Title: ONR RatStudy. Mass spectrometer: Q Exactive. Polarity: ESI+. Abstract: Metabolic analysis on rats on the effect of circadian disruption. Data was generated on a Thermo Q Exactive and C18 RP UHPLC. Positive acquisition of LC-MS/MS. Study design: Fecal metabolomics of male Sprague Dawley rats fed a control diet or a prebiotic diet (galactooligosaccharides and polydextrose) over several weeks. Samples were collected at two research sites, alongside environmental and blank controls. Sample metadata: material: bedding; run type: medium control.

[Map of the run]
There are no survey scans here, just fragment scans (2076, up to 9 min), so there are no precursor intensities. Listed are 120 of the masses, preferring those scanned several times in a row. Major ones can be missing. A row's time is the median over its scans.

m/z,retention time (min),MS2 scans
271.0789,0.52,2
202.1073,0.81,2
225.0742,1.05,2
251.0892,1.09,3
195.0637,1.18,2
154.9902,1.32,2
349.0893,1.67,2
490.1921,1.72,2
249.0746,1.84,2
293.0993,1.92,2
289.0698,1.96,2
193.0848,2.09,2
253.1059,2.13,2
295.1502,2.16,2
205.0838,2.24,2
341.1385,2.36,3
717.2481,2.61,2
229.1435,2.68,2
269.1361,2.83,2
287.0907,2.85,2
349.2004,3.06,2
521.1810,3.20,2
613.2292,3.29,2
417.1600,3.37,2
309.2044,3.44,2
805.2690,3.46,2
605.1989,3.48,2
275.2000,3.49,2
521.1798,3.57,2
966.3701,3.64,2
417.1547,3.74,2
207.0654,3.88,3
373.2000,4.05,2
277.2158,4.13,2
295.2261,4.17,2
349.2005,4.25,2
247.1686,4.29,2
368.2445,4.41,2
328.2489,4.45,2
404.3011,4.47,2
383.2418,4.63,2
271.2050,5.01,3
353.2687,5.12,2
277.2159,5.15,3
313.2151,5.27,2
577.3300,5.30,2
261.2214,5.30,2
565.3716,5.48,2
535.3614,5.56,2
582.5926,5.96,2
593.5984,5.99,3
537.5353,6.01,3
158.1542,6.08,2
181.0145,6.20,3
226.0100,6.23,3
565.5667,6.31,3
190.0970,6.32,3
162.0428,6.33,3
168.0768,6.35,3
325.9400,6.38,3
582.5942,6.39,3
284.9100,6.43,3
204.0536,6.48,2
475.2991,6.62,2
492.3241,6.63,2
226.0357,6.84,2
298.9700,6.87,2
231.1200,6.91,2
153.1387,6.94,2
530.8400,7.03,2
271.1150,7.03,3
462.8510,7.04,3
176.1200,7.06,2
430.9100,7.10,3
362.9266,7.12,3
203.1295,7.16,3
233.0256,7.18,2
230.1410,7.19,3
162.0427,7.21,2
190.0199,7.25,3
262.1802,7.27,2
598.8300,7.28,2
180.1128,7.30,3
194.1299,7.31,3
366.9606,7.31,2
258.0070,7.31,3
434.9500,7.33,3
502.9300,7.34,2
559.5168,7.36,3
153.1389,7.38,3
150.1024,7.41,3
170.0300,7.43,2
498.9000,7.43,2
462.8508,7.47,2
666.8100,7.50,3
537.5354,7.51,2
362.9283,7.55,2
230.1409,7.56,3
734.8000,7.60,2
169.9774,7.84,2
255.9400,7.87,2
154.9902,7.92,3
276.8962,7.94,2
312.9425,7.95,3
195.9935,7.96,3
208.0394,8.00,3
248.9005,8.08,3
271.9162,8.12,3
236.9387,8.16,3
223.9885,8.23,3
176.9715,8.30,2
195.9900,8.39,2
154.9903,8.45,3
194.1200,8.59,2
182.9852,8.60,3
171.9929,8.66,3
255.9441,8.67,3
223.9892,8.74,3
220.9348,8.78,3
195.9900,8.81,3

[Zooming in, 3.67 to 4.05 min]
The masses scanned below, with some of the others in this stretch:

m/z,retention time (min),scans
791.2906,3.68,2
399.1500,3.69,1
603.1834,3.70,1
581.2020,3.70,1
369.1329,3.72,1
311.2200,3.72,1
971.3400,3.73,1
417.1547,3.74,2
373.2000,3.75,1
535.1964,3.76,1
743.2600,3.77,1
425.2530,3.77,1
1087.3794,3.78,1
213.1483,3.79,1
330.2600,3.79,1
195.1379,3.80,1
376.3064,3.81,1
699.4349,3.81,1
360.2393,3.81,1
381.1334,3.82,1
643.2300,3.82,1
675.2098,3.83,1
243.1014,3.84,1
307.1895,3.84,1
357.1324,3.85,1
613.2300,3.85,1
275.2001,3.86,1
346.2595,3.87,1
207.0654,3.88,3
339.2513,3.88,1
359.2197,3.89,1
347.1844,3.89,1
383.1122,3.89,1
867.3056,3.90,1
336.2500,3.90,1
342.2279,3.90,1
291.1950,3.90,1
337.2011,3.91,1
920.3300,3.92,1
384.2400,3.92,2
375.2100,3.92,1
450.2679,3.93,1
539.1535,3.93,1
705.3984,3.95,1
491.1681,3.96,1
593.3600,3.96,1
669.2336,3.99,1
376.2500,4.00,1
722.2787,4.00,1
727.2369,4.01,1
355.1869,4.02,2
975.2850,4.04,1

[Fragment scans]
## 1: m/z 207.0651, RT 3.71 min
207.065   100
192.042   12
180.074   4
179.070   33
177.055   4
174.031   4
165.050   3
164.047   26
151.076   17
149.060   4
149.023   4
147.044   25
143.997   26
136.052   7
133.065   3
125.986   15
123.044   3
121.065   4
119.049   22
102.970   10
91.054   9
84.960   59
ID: Ion formula probably C11H11O4+. Estimated probability 0.71.
Peak assignments: 207.065 C11H11O4+ (precursor); 192.042 C10H8O4+•; 179.070 C10H11O3+ loss of CO; 177.055 C10H9O3+ loss of CH2O; 164.047 C9H8O3+•; 151.076 C9H11O2+ loss of C2O2; 149.060 C9H9O2+ loss of C2H2O2; 149.023 C8H5O3+ loss of C3H6O; 147.044 C9H7O2+ loss of C2H4O2; 136.052 C8H8O2+•; 133.065 C9H9O+ loss of C2H2O3; 123.044 C7H7O2+ loss of C4H4O2; 121.065 C8H9O+ loss of C3H2O3; 119.049 C8H7O+ loss of C3H4O3; 91.054 C7H7+

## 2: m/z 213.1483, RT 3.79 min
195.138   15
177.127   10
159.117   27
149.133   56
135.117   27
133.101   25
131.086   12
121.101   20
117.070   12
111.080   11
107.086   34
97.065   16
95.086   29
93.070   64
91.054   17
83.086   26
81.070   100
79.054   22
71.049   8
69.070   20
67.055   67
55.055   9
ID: Ion formula C12H21O3+; adduct and structure open. Estimated probability 1.00.
Peak assignments: 195.138 C12H19O2+ loss of H2O; 177.127 C12H17O+ loss of 2 H2O; 159.117 C12H15+ loss of 3 H2O; 149.133 C11H17+ loss of CH2O2 + H2O; 135.117 C10H15+ loss of C2H6O3; 133.101 C10H13+; 131.086 C10H11+; 121.101 C9H13+ loss of C3H8O3; 117.070 C9H9+; 111.080 C7H11O+; 107.086 C8H11+; 97.065 C6H9O+; 95.086 C7H11+; 93.070 C7H9+; 91.054 C7H7+; 83.086 C6H11+; 81.070 C6H9+; 79.054 C6H7+; 71.049 C4H7O+; 69.070 C5H9+; 67.055 C5H7+; 55.055 C4H7+

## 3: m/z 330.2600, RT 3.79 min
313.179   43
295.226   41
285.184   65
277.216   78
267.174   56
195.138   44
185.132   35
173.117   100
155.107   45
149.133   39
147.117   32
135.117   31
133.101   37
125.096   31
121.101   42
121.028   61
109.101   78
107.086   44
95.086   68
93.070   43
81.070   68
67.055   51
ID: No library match. No confident formula. Low-mass fragments fit 121.101 C9H13+, 109.101 C8H13+, 107.086 C8H11+, 95.086 C7H11+, 93.070 C7H9+, 81.070 C6H9+, 67.055 C5H7+.

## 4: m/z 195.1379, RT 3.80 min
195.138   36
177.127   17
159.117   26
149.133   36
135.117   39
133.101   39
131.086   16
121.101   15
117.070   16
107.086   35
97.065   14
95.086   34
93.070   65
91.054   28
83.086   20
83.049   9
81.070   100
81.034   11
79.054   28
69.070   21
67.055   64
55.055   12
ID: Ion formula C12H19O2+; adduct and structure open. Estimated probability 1.00.
Peak assignments: 195.138 C12H19O2+ (precursor); 177.127 C12H17O+ loss of H2O; 159.117 C12H15+ loss of 2 H2O; 149.133 C11H17+ loss of CH2O2; 135.117 C10H15+ loss of C2H4O2; 133.101 C10H13+ loss of C2H6O2; 131.086 C10H11+; 121.101 C9H13+ loss of C3H6O2; 117.070 C9H9+; 107.086 C8H11+ loss of C4H8O2; 97.065 C6H9O+ loss of C6H10O; 95.086 C7H11+; 93.070 C7H9+; 91.054 C7H7+; 83.086 C6H11+; 83.049 C5H7O+; 81.070 C6H9+; 81.034 C5H5O+; 79.054 C6H7+; 69.070 C5H9+; 67.055 C5H7+; 55.055 C4H7+

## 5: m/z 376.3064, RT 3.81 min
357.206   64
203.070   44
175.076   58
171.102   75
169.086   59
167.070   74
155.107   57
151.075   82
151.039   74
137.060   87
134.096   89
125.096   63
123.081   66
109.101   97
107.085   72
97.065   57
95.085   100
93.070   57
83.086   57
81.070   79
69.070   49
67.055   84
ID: Ion formula probably C20H42NO5+. This spectrum alone may not be enough to confirm it. Estimated probability 0.50.
Peak assignments: 171.102 C9H15O3+; 169.086 C9H13O3+; 167.070 C9H11O3+; 155.107 C9H15O2+; 151.075 C9H11O2+; 137.060 C8H9O2+; 125.096 C8H13O+; 123.081 C8H11O+; 109.101 C8H13+; 107.085 C8H11+; 97.065 C6H9O+; 95.085 C7H11+; 93.070 C7H9+; 83.086 C6H11+; 81.070 C6H9+; 69.070 C5H9+; 67.055 C5H7+

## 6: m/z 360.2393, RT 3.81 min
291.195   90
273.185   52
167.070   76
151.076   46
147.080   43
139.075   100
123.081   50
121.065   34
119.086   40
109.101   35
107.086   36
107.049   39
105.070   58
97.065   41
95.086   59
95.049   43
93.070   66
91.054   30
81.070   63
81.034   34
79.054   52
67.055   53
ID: C18H34NO6+; most likely C18H30O6 as [M+NH4]+. No structure assigned. Estimated probability 0.75.
Peak assignments: 167.070 C9H11O3+; 151.076 C9H11O2+; 147.080 C10H11O+; 139.075 C8H11O2+; 123.081 C8H11O+; 121.065 C8H9O+; 119.086 C9H11+; 109.101 C8H13+; 107.086 C8H11+; 107.049 C7H7O+; 105.070 C8H9+; 97.065 C6H9O+; 95.086 C7H11+; 95.049 C6H7O+; 93.070 C7H9+; 91.054 C7H7+; 81.070 C6H9+; 81.034 C5H5O+; 79.054 C6H7+; 67.055 C5H7+

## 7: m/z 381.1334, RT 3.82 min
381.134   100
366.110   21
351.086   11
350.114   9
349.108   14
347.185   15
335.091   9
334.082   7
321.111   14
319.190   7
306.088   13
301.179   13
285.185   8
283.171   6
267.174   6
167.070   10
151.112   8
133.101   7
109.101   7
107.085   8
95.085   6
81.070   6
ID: Ion formula probably C22H21O6+. Estimated probability 0.76.
Peak assignments: 381.134 C22H21O6+ (precursor); 366.110 C21H18O6+•; 351.086 C20H15O6+ loss of C2H6; 350.114 C21H18O5+•; 349.108 C21H17O5+ loss of CH4O; 335.091 C20H15O5+ loss of C2H6O; 334.082 C20H14O5+•; 321.111 C20H17O4+ loss of C2H4O2; 306.088 C19H14O4+•; 167.070 C9H11O3+; 151.112 C10H15O+; 133.101 C10H13+; 109.101 C8H13+; 107.085 C8H11+; 95.085 C7H11+; 81.070 C6H9+

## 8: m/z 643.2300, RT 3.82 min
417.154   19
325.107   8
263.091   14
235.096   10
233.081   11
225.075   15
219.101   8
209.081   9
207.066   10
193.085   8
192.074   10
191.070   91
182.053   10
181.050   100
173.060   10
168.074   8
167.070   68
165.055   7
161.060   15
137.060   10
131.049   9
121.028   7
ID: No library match. Candidate ion formulas, none certain: C23H39N4O17+ 0.11.

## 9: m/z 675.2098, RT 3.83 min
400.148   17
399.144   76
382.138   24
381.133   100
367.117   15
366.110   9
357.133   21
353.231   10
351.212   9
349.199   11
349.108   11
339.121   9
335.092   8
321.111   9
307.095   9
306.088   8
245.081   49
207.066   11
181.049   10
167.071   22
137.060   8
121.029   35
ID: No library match. Candidate ion formulas, none certain: C36H35O13+ 0.11.

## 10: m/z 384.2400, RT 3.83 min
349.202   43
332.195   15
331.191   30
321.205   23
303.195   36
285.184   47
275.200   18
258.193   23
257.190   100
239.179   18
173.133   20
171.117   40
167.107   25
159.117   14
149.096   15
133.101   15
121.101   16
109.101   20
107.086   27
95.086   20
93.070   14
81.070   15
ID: C20H34NO6+; most likely C20H30O6 as [M+NH4]+. No structure assigned. Estimated probability 0.89.
Peak assignments: 349.202 C20H29O5+ loss of H2O + NH3; 331.191 C20H27O4+ loss of 2 H2O + NH3; 321.205 C19H29O4+ loss of CH5NO2; 303.195 C19H27O3+; 285.184 C19H25O2+; 275.200 C18H27O2+; 257.190 C18H25O+; 239.179 C18H23+; 173.133 C13H17+; 171.117 C13H15+; 167.107 C10H15O2+; 159.117 C12H15+; 149.096 C10H13O+; 133.101 C10H13+; 121.101 C9H13+; 109.101 C8H13+; 107.086 C8H11+; 95.086 C7H11+; 93.070 C7H9+; 81.070 C6H9+

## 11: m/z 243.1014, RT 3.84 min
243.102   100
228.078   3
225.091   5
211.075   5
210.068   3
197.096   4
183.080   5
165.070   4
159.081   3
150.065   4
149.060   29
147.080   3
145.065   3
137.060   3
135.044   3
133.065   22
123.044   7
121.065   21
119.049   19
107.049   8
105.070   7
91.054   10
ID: [M+H]+ of C15H14O3; probably Pinostilbene, COc1cc(O)cc(C=Cc2ccc(O)cc2)c1 or a near isomer. Estimated probability 0.79. Likely class: Stilbenes.
Chance of each structure for C15H14O3 [M+H]+: 37% Pinostilbene, COc1cc(O)cc(C=Cc2ccc(O)cc2)c1; 11% 3-[2-(2-hydroxyphenyl)ethenyl]-5-methoxyphenol, COc1cc(O)cc(C=Cc2ccccc2O)c1; 5% Desoxyrhapontigenin, COc1ccc(C=Cc2cc(O)cc(O)c2)cc1; 3% 3-[(E)-2-(3-hydroxyphenyl)ethenyl]-5-methoxyphenol, COc1cc(O)cc(C=Cc2cccc(O)c2)c1; 44% other
Peak assignments: 243.102 C15H15O3+ (precursor); 228.078 C14H12O3+•; 225.091 C15H13O2+ loss of H2O; 211.075 C14H11O2+ loss of CH4O; 197.096 C14H13O+ loss of CH2O2; 183.080 C13H11O+ loss of C2H4O2; 165.070 C13H9+ loss of C2H6O3; 159.081 C11H11O+ loss of C4H4O2; 149.060 C9H9O2+ loss of C6H6O; 147.080 C10H11O+ loss of C5H4O2; 145.065 C10H9O+ loss of C5H6O2; 137.060 C8H9O2+; 135.044 C8H7O2+; 133.065 C9H9O+; 123.044 C7H7O2+; 121.065 C8H9O+; 119.049 C8H7O+; 107.049 C7H7O+; 105.070 C8H9+; 91.054 C7H7+

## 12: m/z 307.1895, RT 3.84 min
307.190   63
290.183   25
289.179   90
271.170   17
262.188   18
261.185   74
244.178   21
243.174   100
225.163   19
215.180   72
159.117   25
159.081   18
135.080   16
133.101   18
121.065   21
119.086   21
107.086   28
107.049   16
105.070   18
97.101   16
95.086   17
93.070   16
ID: Elutes with scan 6, and the two masses fit one molecule, C18H30O6, as [M+NH4]+ there and [M+H-2H2O]+ here. So this ion is probably C18H27O4+.
Peak assignments: 307.190 C18H27O4+ (precursor); 289.179 C18H25O3+ loss of H2O; 271.170 C18H23O2+ loss of 2 H2O; 261.185 C17H25O2+ loss of CH2O2; 243.174 C17H23O+ loss of CH2O2 + H2O; 225.163 C17H21+; 215.180 C16H23+ loss of C2H4O4; 159.117 C12H15+; 159.081 C11H11O+; 135.080 C9H11O+; 133.101 C10H13+; 121.065 C8H9O+; 119.086 C9H11+; 107.086 C8H11+; 107.049 C7H7O+; 105.070 C8H9+; 97.101 C7H13+; 95.086 C7H11+; 93.070 C7H9+

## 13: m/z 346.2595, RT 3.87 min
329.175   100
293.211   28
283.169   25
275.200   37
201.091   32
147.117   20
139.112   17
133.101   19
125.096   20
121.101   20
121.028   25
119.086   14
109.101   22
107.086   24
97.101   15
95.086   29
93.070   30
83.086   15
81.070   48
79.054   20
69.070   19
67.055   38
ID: C18H36NO5+; most likely C18H32O5 as [M+NH4]+. No structure assigned. A better scan would help confirm this. Estimated probability 0.86.
Peak assignments: 293.211 C18H29O3+ loss of 2 H2O + NH3; 275.200 C18H27O2+; 147.117 C11H15+; 139.112 C9H15O+; 133.101 C10H13+; 125.096 C8H13O+; 121.101 C9H13+; 121.028 C7H5O2+; 119.086 C9H11+; 109.101 C8H13+; 107.086 C8H11+; 97.101 C7H13+; 95.086 C7H11+; 93.070 C7H9+; 83.086 C6H11+; 81.070 C6H9+; 79.054 C6H7+; 69.070 C5H9+; 67.055 C5H7+

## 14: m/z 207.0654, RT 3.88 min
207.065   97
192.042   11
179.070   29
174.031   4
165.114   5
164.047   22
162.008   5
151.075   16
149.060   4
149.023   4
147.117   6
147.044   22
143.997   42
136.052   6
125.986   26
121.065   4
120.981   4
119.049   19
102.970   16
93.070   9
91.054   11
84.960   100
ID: Ion formula probably C11H11O4+.

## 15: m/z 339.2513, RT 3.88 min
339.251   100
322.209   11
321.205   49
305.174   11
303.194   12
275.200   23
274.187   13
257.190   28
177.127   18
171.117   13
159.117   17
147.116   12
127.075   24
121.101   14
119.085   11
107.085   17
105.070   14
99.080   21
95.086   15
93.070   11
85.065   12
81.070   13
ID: Ion formula probably C20H35O4+. This spectrum alone may not be enough to confirm it. Estimated probability 0.56.
Peak assignments: 339.251 C20H35O4+ (precursor); 275.200 C18H27O2+; 257.190 C18H25O+; 177.127 C12H17O+; 171.117 C13H15+; 159.117 C12H15+; 147.116 C11H15+; 127.075 C7H11O2+; 121.101 C9H13+; 119.085 C9H11+; 107.085 C8H11+; 105.070 C8H9+; 99.080 C6H11O+; 95.086 C7H11+; 93.070 C7H9+; 85.065 C5H9O+; 81.070 C6H9+

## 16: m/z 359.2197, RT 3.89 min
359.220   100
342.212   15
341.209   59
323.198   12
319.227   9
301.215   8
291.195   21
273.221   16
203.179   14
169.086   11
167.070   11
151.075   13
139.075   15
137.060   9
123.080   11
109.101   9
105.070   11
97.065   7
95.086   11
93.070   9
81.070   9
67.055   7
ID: C20H32NaO4+; most likely C20H32O4 as [M+Na]+. No structure assigned. A better scan would help confirm this. Estimated probability 0.91.
Peak assignments: 359.220 C20H32NaO4+ (precursor); 341.209 C20H30NaO3+ loss of H2O; 273.221 C19H29O+ loss of CH3NaO3; 203.179 C15H23+; 169.086 C9H13O3+; 167.070 C9H11O3+; 151.075 C9H11O2+; 139.075 C8H11O2+; 137.060 C8H9O2+; 123.080 C8H11O+; 109.101 C8H13+; 105.070 C8H9+; 97.065 C6H9O+; 95.086 C7H11+; 93.070 C7H9+; 81.070 C6H9+; 67.055 C5H7+

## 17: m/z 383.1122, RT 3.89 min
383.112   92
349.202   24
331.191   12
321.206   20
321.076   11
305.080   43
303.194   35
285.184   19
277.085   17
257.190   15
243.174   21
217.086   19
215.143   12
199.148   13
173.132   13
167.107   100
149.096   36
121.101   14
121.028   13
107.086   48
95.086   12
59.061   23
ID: C21H19O7+; most likely C21H18O7 as [M+H]+. No structure assigned.

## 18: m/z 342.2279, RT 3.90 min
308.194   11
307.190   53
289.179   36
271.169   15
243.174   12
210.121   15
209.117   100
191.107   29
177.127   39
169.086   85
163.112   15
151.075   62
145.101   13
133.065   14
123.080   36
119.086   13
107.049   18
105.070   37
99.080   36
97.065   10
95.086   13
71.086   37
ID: C18H32NO5+; most likely C18H28O5 as [M+NH4]+. No structure assigned. Estimated probability 0.98.
Peak assignments: 307.190 C18H27O4+ loss of H2O + NH3; 289.179 C18H25O3+ loss of 2 H2O + NH3; 271.169 C18H23O2+; 243.174 C17H23O+; 209.117 C12H17O3+; 177.127 C12H17O+; 169.086 C9H13O3+; 163.112 C11H15O+; 151.075 C9H11O2+; 145.101 C11H13+; 133.065 C9H9O+; 123.080 C8H11O+; 119.086 C9H11+; 107.049 C7H7O+; 105.070 C8H9+; 99.080 C6H11O+; 97.065 C6H9O+; 95.086 C7H11+; 71.086 C5H11+

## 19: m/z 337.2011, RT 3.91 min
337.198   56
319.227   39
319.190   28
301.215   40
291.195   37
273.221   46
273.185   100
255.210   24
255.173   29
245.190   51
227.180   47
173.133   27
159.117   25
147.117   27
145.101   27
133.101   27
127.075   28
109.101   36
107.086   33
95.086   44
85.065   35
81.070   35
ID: C19H29O5+; most likely C19H28O5 as [M+H]+. No structure assigned. Estimated probability 0.94.
Peak assignments: 337.198 C19H29O5+ (precursor); 319.190 C19H27O4+ loss of H2O; 291.195 C18H27O3+ loss of CH2O2; 273.185 C18H25O2+ loss of CH2O2 + H2O; 255.173 C18H23O+; 245.190 C17H25O+ loss of C2H4O4; 227.180 C17H23+; 173.133 C13H17+; 159.117 C12H15+; 147.117 C11H15+; 145.101 C11H13+; 133.101 C10H13+; 127.075 C7H11O2+; 109.101 C8H13+; 107.086 C8H11+; 95.086 C7H11+; 85.065 C5H9O+; 81.070 C6H9+

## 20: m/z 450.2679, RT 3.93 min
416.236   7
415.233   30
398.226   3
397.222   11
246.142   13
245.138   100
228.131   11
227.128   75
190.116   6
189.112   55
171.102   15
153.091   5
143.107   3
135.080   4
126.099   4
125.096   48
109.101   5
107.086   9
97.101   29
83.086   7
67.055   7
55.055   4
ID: Ion formula probably C21H40NO9+.
Peak assignments: 415.233 C21H35O8+ loss of H2O + NH3; 397.222 C21H33O7+ loss of 2 H2O + NH3; 245.138 C12H21O5+; 227.128 C12H19O4+; 189.112 C9H17O4+; 171.102 C9H15O3+; 153.091 C9H13O2+; 135.080 C9H11O+; 125.096 C8H13O+; 109.101 C8H13+; 107.086 C8H11+; 97.101 C7H13+; 83.086 C6H11+; 67.055 C5H7+; 55.055 C4H7+

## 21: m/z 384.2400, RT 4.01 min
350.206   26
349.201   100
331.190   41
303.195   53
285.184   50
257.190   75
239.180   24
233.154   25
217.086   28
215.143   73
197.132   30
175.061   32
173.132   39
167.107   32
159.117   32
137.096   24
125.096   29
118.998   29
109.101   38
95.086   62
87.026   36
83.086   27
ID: C20H34NO6+; most likely C20H30O6 as [M+NH4]+. No structure assigned. A better scan would help confirm this. Estimated probability 0.70.
Peak assignments: 349.201 C20H29O5+ loss of H2O + NH3; 331.190 C20H27O4+ loss of 2 H2O + NH3; 303.195 C19H27O3+; 285.184 C19H25O2+; 257.190 C18H25O+; 239.180 C18H23+; 233.154 C15H21O2+; 197.132 C15H17+; 175.061 C7H11O5+; 173.132 C13H17+; 167.107 C10H15O2+; 159.117 C12H15+; 137.096 C9H13O+; 125.096 C8H13O+; 118.998 C3H3O5+; 109.101 C8H13+; 95.086 C7H11+; 83.086 C6H11+

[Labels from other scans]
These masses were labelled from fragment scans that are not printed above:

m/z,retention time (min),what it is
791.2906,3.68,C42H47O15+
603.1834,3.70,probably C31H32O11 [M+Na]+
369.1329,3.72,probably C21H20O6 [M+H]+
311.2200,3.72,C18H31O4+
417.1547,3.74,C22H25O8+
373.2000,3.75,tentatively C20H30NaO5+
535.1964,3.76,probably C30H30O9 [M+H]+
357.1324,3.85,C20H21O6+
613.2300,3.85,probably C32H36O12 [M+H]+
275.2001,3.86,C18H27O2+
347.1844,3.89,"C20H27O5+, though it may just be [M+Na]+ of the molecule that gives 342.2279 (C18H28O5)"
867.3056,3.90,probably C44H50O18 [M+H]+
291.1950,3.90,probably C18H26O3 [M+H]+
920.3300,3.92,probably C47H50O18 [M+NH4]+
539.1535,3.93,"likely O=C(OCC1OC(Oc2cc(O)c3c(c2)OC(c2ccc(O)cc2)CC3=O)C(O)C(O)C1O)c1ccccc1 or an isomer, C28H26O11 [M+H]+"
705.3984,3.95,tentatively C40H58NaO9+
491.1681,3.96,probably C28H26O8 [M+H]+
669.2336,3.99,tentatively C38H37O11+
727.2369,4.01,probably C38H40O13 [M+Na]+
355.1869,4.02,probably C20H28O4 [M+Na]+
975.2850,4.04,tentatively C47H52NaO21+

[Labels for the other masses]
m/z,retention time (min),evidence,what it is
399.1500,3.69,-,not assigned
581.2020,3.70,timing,probably [M+H]+ of the molecule that gives 603.1834 (C31H32O11)
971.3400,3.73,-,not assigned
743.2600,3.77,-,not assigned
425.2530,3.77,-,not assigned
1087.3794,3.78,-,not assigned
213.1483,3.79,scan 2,C12H21O3+
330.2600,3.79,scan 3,not assigned
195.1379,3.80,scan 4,C12H19O2+
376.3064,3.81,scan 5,tentatively C20H42NO5+
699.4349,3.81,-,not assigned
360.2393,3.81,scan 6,probably C18H30O6 [M+NH4]+
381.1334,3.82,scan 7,tentatively C22H21O6+
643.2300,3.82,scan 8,not assigned
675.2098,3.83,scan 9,not assigned
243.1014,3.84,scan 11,"likely Pinostilbene or an isomer, C15H14O3 [M+H]+"
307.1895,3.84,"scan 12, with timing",probably [M+H-H2O]+ of the molecule that gives 342.2279 (C18H28O5)
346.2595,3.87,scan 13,probably C18H32O5 [M+NH4]+
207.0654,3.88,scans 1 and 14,tentatively C11H11O4+
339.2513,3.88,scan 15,tentatively C20H35O4+
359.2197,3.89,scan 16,probably C20H32O4 [M+Na]+
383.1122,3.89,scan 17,probably C21H18O7 [M+H]+
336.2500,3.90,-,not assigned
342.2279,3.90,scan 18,probably C18H28O5 [M+NH4]+
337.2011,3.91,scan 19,probably C19H28O5 [M+H]+
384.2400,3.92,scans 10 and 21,probably C20H30O6 [M+NH4]+
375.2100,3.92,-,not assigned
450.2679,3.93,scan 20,tentatively C21H40NO9+
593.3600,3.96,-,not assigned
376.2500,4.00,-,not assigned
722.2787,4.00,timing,probably [M+NH4]+ of the molecule that gives 727.2369 (C38H40O13)

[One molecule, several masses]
- At 3.70 min, 2 masses probably come from one molecule, C31H32O11: 603.1834 [M+Na]+ and 581.2020 [M+H]+.
- At 3.90 min, 2 masses probably come from one molecule, C18H28O5: 342.2279 [M+NH4]+ and 307.1895 [M+H-H2O]+.
- At 4.01 min, 2 masses probably come from one molecule, C38H40O13: 727.2369 [M+Na]+ and 722.2787 [M+NH4]+.